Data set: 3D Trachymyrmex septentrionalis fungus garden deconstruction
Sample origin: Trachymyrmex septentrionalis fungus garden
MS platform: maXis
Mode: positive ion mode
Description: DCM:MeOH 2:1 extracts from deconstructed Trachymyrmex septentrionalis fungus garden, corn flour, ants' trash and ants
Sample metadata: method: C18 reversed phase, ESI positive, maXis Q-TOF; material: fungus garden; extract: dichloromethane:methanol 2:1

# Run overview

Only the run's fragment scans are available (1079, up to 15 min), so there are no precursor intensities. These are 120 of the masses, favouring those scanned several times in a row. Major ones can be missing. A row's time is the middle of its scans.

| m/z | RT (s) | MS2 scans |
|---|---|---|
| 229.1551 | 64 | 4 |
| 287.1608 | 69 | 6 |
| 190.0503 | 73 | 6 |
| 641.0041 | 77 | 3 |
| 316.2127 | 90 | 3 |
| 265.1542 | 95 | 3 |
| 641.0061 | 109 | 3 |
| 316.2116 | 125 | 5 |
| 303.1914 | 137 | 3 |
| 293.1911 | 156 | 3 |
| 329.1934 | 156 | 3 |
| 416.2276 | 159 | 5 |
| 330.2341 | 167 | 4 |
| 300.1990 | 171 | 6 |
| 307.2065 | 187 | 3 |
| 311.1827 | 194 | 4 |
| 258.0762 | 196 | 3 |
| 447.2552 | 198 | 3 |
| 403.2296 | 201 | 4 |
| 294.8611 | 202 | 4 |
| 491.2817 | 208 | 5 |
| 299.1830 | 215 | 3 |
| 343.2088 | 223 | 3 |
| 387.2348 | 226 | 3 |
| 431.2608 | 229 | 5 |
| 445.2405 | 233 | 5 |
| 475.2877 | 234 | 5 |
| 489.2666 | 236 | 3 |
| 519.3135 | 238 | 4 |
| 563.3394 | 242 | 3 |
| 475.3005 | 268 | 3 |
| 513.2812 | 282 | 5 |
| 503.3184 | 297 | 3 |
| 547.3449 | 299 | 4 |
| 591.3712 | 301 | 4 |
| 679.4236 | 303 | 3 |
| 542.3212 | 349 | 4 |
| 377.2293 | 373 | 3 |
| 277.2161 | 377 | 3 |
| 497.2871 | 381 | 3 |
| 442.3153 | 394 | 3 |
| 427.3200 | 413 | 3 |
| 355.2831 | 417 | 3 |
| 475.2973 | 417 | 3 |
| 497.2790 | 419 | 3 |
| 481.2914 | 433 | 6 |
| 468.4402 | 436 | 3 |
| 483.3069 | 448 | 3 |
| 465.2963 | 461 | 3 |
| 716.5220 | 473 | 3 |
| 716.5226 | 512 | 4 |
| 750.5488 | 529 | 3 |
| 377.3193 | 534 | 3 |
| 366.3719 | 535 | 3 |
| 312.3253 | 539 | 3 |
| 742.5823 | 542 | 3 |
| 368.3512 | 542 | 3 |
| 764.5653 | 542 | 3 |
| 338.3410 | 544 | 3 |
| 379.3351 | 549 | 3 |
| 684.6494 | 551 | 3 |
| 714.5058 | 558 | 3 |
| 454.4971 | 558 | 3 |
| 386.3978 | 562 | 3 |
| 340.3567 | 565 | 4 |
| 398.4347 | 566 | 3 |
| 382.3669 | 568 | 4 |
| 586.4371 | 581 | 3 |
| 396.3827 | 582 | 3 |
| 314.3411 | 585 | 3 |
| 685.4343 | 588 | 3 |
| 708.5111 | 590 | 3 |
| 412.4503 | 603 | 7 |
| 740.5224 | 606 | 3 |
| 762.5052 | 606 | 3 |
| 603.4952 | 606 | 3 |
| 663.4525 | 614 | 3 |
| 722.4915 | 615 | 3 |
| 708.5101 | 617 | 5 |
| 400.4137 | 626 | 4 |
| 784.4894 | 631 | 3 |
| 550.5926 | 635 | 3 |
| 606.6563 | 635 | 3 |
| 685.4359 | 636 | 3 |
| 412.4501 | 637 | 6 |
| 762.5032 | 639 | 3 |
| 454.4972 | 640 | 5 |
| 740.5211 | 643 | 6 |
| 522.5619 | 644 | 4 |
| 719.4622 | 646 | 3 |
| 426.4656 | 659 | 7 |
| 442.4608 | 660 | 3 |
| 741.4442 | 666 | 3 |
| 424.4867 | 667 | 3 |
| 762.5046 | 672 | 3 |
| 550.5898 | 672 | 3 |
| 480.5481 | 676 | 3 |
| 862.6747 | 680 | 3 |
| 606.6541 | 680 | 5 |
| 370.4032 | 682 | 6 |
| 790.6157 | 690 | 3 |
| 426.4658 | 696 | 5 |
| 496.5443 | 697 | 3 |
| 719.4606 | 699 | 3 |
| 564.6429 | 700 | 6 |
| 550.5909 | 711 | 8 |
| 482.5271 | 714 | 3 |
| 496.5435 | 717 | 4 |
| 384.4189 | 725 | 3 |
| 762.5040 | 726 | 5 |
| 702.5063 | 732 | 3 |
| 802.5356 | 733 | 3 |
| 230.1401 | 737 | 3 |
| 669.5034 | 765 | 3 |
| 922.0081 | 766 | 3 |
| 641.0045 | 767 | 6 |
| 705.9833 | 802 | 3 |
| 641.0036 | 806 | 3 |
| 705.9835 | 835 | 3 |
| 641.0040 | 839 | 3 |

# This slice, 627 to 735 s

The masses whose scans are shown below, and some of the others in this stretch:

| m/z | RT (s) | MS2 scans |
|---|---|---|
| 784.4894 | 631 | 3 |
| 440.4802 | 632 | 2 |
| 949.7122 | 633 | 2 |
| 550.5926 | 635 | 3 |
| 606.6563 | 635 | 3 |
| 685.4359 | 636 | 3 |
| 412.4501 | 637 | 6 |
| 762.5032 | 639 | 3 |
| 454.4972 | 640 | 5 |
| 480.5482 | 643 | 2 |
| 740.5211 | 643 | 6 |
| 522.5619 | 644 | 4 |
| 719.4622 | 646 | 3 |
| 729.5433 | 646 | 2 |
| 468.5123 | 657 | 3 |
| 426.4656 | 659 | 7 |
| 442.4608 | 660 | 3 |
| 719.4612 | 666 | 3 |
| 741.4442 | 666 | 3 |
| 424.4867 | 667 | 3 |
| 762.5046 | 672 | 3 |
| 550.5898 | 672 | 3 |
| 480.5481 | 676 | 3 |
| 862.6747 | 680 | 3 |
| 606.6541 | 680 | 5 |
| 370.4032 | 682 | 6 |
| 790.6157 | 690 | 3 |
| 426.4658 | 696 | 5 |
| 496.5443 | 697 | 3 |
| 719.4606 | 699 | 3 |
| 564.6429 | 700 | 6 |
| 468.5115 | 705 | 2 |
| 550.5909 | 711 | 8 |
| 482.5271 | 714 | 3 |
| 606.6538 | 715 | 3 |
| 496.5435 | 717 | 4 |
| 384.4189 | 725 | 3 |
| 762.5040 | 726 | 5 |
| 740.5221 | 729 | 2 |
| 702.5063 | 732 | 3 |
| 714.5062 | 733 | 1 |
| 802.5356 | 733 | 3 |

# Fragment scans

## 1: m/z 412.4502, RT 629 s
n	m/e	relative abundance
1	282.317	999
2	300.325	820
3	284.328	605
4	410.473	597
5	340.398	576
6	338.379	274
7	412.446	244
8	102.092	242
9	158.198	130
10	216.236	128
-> Ion formula probably C27H58NO+. A better scan would help confirm this.

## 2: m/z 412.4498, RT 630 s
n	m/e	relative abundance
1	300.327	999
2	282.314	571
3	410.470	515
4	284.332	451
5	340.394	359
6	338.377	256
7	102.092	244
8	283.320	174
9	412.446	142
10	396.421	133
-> Ion formula probably C27H58NO+. A better scan would help confirm this.
Peak formulas, by exact mass: 102.092 = C5H12NO+; 284.332 = C19H42N+ (loss of C8H16O); 300.327 = C19H42NO+ (loss of C8H16); 338.377 = C23H48N+ (loss of C4H10O); 340.394 = C23H50N+ (loss of C4H8O); 396.421 = C26H54NO+ (loss of CH4)

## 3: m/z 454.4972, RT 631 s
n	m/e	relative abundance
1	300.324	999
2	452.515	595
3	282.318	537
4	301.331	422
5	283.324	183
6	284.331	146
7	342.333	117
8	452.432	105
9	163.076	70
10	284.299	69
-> Ion formula probably C30H64NO+. A better scan would help confirm this.

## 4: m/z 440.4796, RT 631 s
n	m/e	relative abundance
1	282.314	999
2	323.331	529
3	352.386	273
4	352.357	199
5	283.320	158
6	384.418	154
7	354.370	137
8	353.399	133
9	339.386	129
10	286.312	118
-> The ion is C29H62NO+. A better scan would help confirm this.

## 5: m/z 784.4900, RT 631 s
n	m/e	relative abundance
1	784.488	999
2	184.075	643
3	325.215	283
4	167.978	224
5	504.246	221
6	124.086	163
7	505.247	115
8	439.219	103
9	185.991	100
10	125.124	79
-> Ion formula probably C43H72NNaO8P+. This ion alone may not settle the call.

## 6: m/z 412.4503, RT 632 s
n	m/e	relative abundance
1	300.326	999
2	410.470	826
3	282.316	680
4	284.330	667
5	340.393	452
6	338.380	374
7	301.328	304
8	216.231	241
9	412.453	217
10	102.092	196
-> Ion formula probably C27H58NO+. A better scan would help confirm this.
Peak formulas, by exact mass: 102.092 = C5H12NO+; 282.316 = C19H40N+ (loss of C8H18O); 284.330 = C19H42N+ (loss of C8H16O); 300.326 = C19H42NO+ (loss of C8H16); 338.380 = C23H48N+ (loss of C4H10O); 340.393 = C23H50N+ (loss of C4H8O); 412.453 = C27H58NO+ (precursor)

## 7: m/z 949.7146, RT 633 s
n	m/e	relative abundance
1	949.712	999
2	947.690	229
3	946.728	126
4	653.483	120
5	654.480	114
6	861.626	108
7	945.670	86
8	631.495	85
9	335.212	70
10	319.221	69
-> Ion formula probably C57H98NaO9+. A better scan would help confirm this.

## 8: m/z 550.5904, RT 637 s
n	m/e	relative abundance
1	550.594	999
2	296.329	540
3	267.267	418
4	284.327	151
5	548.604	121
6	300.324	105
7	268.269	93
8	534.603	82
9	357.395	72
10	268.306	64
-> Ion formula probably C37H76NO+.

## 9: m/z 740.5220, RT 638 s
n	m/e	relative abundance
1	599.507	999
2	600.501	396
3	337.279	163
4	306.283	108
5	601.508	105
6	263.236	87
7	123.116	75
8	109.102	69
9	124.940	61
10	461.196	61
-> Lipid: PE 36:4 (C41H74NO8P, [M+H]+).
Peak formulas, by exact mass: 109.102 = C8H13+; 263.236 = C18H31O+; 337.279 = C24H35N+•; 599.507 = C39H67O4+ (loss of C2H8NO4P); 600.501 = C38H66NO4+ (loss of C3H9O4P)

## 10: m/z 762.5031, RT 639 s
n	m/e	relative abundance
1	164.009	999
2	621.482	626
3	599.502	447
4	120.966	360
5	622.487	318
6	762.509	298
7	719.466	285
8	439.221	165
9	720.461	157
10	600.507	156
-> Appears at about the same time as scan 9, and together they fit one molecule, C41H74NO8P, as [M+H]+ there and [M+Na]+ here. The ion is then C41H74NNaO8P+.
Peak formulas, by exact mass: 164.009 = C2H8NNaO4P+; 719.466 = C39H69NaO8P+ (loss of C2H5N); 720.461 = C38H68NNaO8P+ (loss of C3H6); 762.509 = C41H74NNaO8P+ (precursor)

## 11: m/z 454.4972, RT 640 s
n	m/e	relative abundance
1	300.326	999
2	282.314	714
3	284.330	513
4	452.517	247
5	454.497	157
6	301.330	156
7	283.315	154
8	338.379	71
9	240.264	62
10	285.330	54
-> Ion formula probably C30H64NO+. A better scan would help confirm this.
Peak formulas, by exact mass: 284.330 = C19H42N+ (loss of C11H22O); 300.326 = C19H42NO+ (loss of C11H22); 338.379 = C23H48N+ (loss of C7H16O); 454.497 = C30H64NO+ (precursor)

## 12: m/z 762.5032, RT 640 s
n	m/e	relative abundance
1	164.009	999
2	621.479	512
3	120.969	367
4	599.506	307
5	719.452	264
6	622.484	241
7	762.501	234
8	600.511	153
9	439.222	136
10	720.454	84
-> Comes out with scan 9, and together they fit one molecule, C41H74NO8P, as [M+H]+ there and [M+Na]+ here. That would make the ion C41H74NNaO8P+.
Peak formulas, by exact mass: 120.969 = C2H2O4P+; 164.009 = C2H8NNaO4P+; 719.452 = C38H67NNaO8P+•; 762.501 = C41H74NNaO8P+ (precursor)

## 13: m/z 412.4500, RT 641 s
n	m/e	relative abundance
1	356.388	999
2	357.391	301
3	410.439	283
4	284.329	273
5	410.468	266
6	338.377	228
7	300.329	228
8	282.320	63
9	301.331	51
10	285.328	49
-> Ion formula probably C27H58NO+. A better scan would help confirm this.

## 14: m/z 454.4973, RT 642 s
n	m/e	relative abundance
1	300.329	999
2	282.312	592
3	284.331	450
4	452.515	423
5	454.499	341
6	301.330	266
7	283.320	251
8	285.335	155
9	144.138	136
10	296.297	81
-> Ion formula probably C30H64NO+. A better scan would help confirm this.

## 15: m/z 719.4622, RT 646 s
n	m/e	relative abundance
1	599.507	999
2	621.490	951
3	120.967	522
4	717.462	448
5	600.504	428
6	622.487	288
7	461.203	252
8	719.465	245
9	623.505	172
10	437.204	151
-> Ion formula probably C39H69NaO8P+. This ion alone may not settle the call.

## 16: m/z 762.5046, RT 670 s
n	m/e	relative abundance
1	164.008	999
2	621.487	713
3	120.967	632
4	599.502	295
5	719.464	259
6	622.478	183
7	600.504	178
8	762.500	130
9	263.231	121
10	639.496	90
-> The ion is C41H74NNaO8P+. Class: Glycerophospholipids.
Peak formulas, by exact mass: 164.008 = C2H8NNaO4P+; 621.487 = C39H66NaO4+ (loss of C2H8NO4P); 719.464 = C39H69NaO8P+ (loss of C2H5N); 762.500 = C41H74NNaO8P+ (precursor)

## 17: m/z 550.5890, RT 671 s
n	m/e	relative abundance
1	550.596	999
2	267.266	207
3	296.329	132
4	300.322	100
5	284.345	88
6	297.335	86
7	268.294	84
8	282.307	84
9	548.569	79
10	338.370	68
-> Ion formula probably C37H76NO+. A better scan would help confirm this.

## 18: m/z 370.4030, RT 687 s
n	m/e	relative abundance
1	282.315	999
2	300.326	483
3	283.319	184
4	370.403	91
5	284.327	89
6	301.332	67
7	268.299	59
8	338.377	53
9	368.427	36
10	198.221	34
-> The ion is C24H52NO+. Class: Organonitrogen compounds.
Peak formulas, by exact mass: 282.315 = C19H40N+ (loss of C5H12O); 300.326 = C19H42NO+ (loss of C5H10); 370.403 = C24H52NO+ (precursor)

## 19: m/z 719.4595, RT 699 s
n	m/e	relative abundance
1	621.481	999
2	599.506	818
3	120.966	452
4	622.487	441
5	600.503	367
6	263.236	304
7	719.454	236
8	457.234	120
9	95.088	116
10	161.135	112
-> Ion formula probably C39H69NaO8P+. A better scan would help confirm this.

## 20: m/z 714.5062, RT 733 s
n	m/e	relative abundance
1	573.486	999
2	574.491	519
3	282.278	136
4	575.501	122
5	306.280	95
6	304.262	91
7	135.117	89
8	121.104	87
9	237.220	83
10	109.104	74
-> The ion is C39H73NO8P+.

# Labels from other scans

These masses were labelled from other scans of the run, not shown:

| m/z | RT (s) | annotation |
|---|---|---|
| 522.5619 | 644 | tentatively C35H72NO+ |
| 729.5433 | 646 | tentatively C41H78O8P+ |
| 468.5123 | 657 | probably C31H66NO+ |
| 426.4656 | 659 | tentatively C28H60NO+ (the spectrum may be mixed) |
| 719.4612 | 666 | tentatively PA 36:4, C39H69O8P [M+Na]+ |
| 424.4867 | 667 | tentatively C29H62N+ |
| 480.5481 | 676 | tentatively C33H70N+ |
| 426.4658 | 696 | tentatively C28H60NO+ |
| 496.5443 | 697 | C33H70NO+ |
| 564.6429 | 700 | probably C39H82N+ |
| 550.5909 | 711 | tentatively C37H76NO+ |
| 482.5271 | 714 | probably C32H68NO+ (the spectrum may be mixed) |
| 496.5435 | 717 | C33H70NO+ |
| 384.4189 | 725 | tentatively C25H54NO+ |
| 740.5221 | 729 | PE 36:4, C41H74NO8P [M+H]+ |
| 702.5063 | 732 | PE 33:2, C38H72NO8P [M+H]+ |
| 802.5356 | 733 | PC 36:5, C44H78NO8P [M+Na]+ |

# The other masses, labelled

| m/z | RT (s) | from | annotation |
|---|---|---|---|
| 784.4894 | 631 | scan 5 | tentatively C43H72NNaO8P+ |
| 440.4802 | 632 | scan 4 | probably C29H62NO+ |
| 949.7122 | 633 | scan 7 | tentatively C57H98NaO9+ |
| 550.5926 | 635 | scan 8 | tentatively C37H76NO+ |
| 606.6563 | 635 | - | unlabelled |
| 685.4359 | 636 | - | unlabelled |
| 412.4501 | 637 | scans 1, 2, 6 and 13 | tentatively C27H58NO+ |
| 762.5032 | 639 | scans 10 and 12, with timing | probably [M+Na]+ of the molecule that gives 740.5211 (PE 36:4) |
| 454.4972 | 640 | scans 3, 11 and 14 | tentatively C30H64NO+ |
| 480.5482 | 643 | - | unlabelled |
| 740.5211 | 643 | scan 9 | PE 36:4, C41H74NO8P [M+H]+ |
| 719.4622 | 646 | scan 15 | tentatively C39H69NaO8P+ |
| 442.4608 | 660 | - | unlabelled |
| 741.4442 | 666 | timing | probably [M+2Na-H]+ of the molecule that gives 719.4612 (tentatively PA 36:4) |
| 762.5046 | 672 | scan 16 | C41H74NNaO8P+ |
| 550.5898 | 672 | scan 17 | tentatively C37H76NO+ |
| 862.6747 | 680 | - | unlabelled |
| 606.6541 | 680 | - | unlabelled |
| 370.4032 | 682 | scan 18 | C24H52NO+ |
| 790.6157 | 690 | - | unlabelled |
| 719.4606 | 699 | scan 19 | tentatively C39H69NaO8P+ |
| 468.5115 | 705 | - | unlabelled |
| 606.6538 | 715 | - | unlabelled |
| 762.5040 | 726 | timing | probably [M+Na]+ of the molecule that gives 740.5221 (PE 36:4) |
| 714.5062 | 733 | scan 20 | probably C39H73NO8P+ |

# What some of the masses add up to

- At 643 s, 2 masses probably come from one molecule, PE 36:4 (C41H74NO8P): 740.5211 [M+H]+ and 762.5032 [M+Na]+.
- At 666 s, 2 masses probably come from one molecule, tentatively PA 36:4 (C39H69O8P): 719.4612 [M+Na]+ and 741.4442 [M+2Na-H]+.
- At 729 s, 2 masses probably come from one molecule, PE 36:4 (C41H74NO8P): 740.5221 [M+H]+ and 762.5040 [M+Na]+.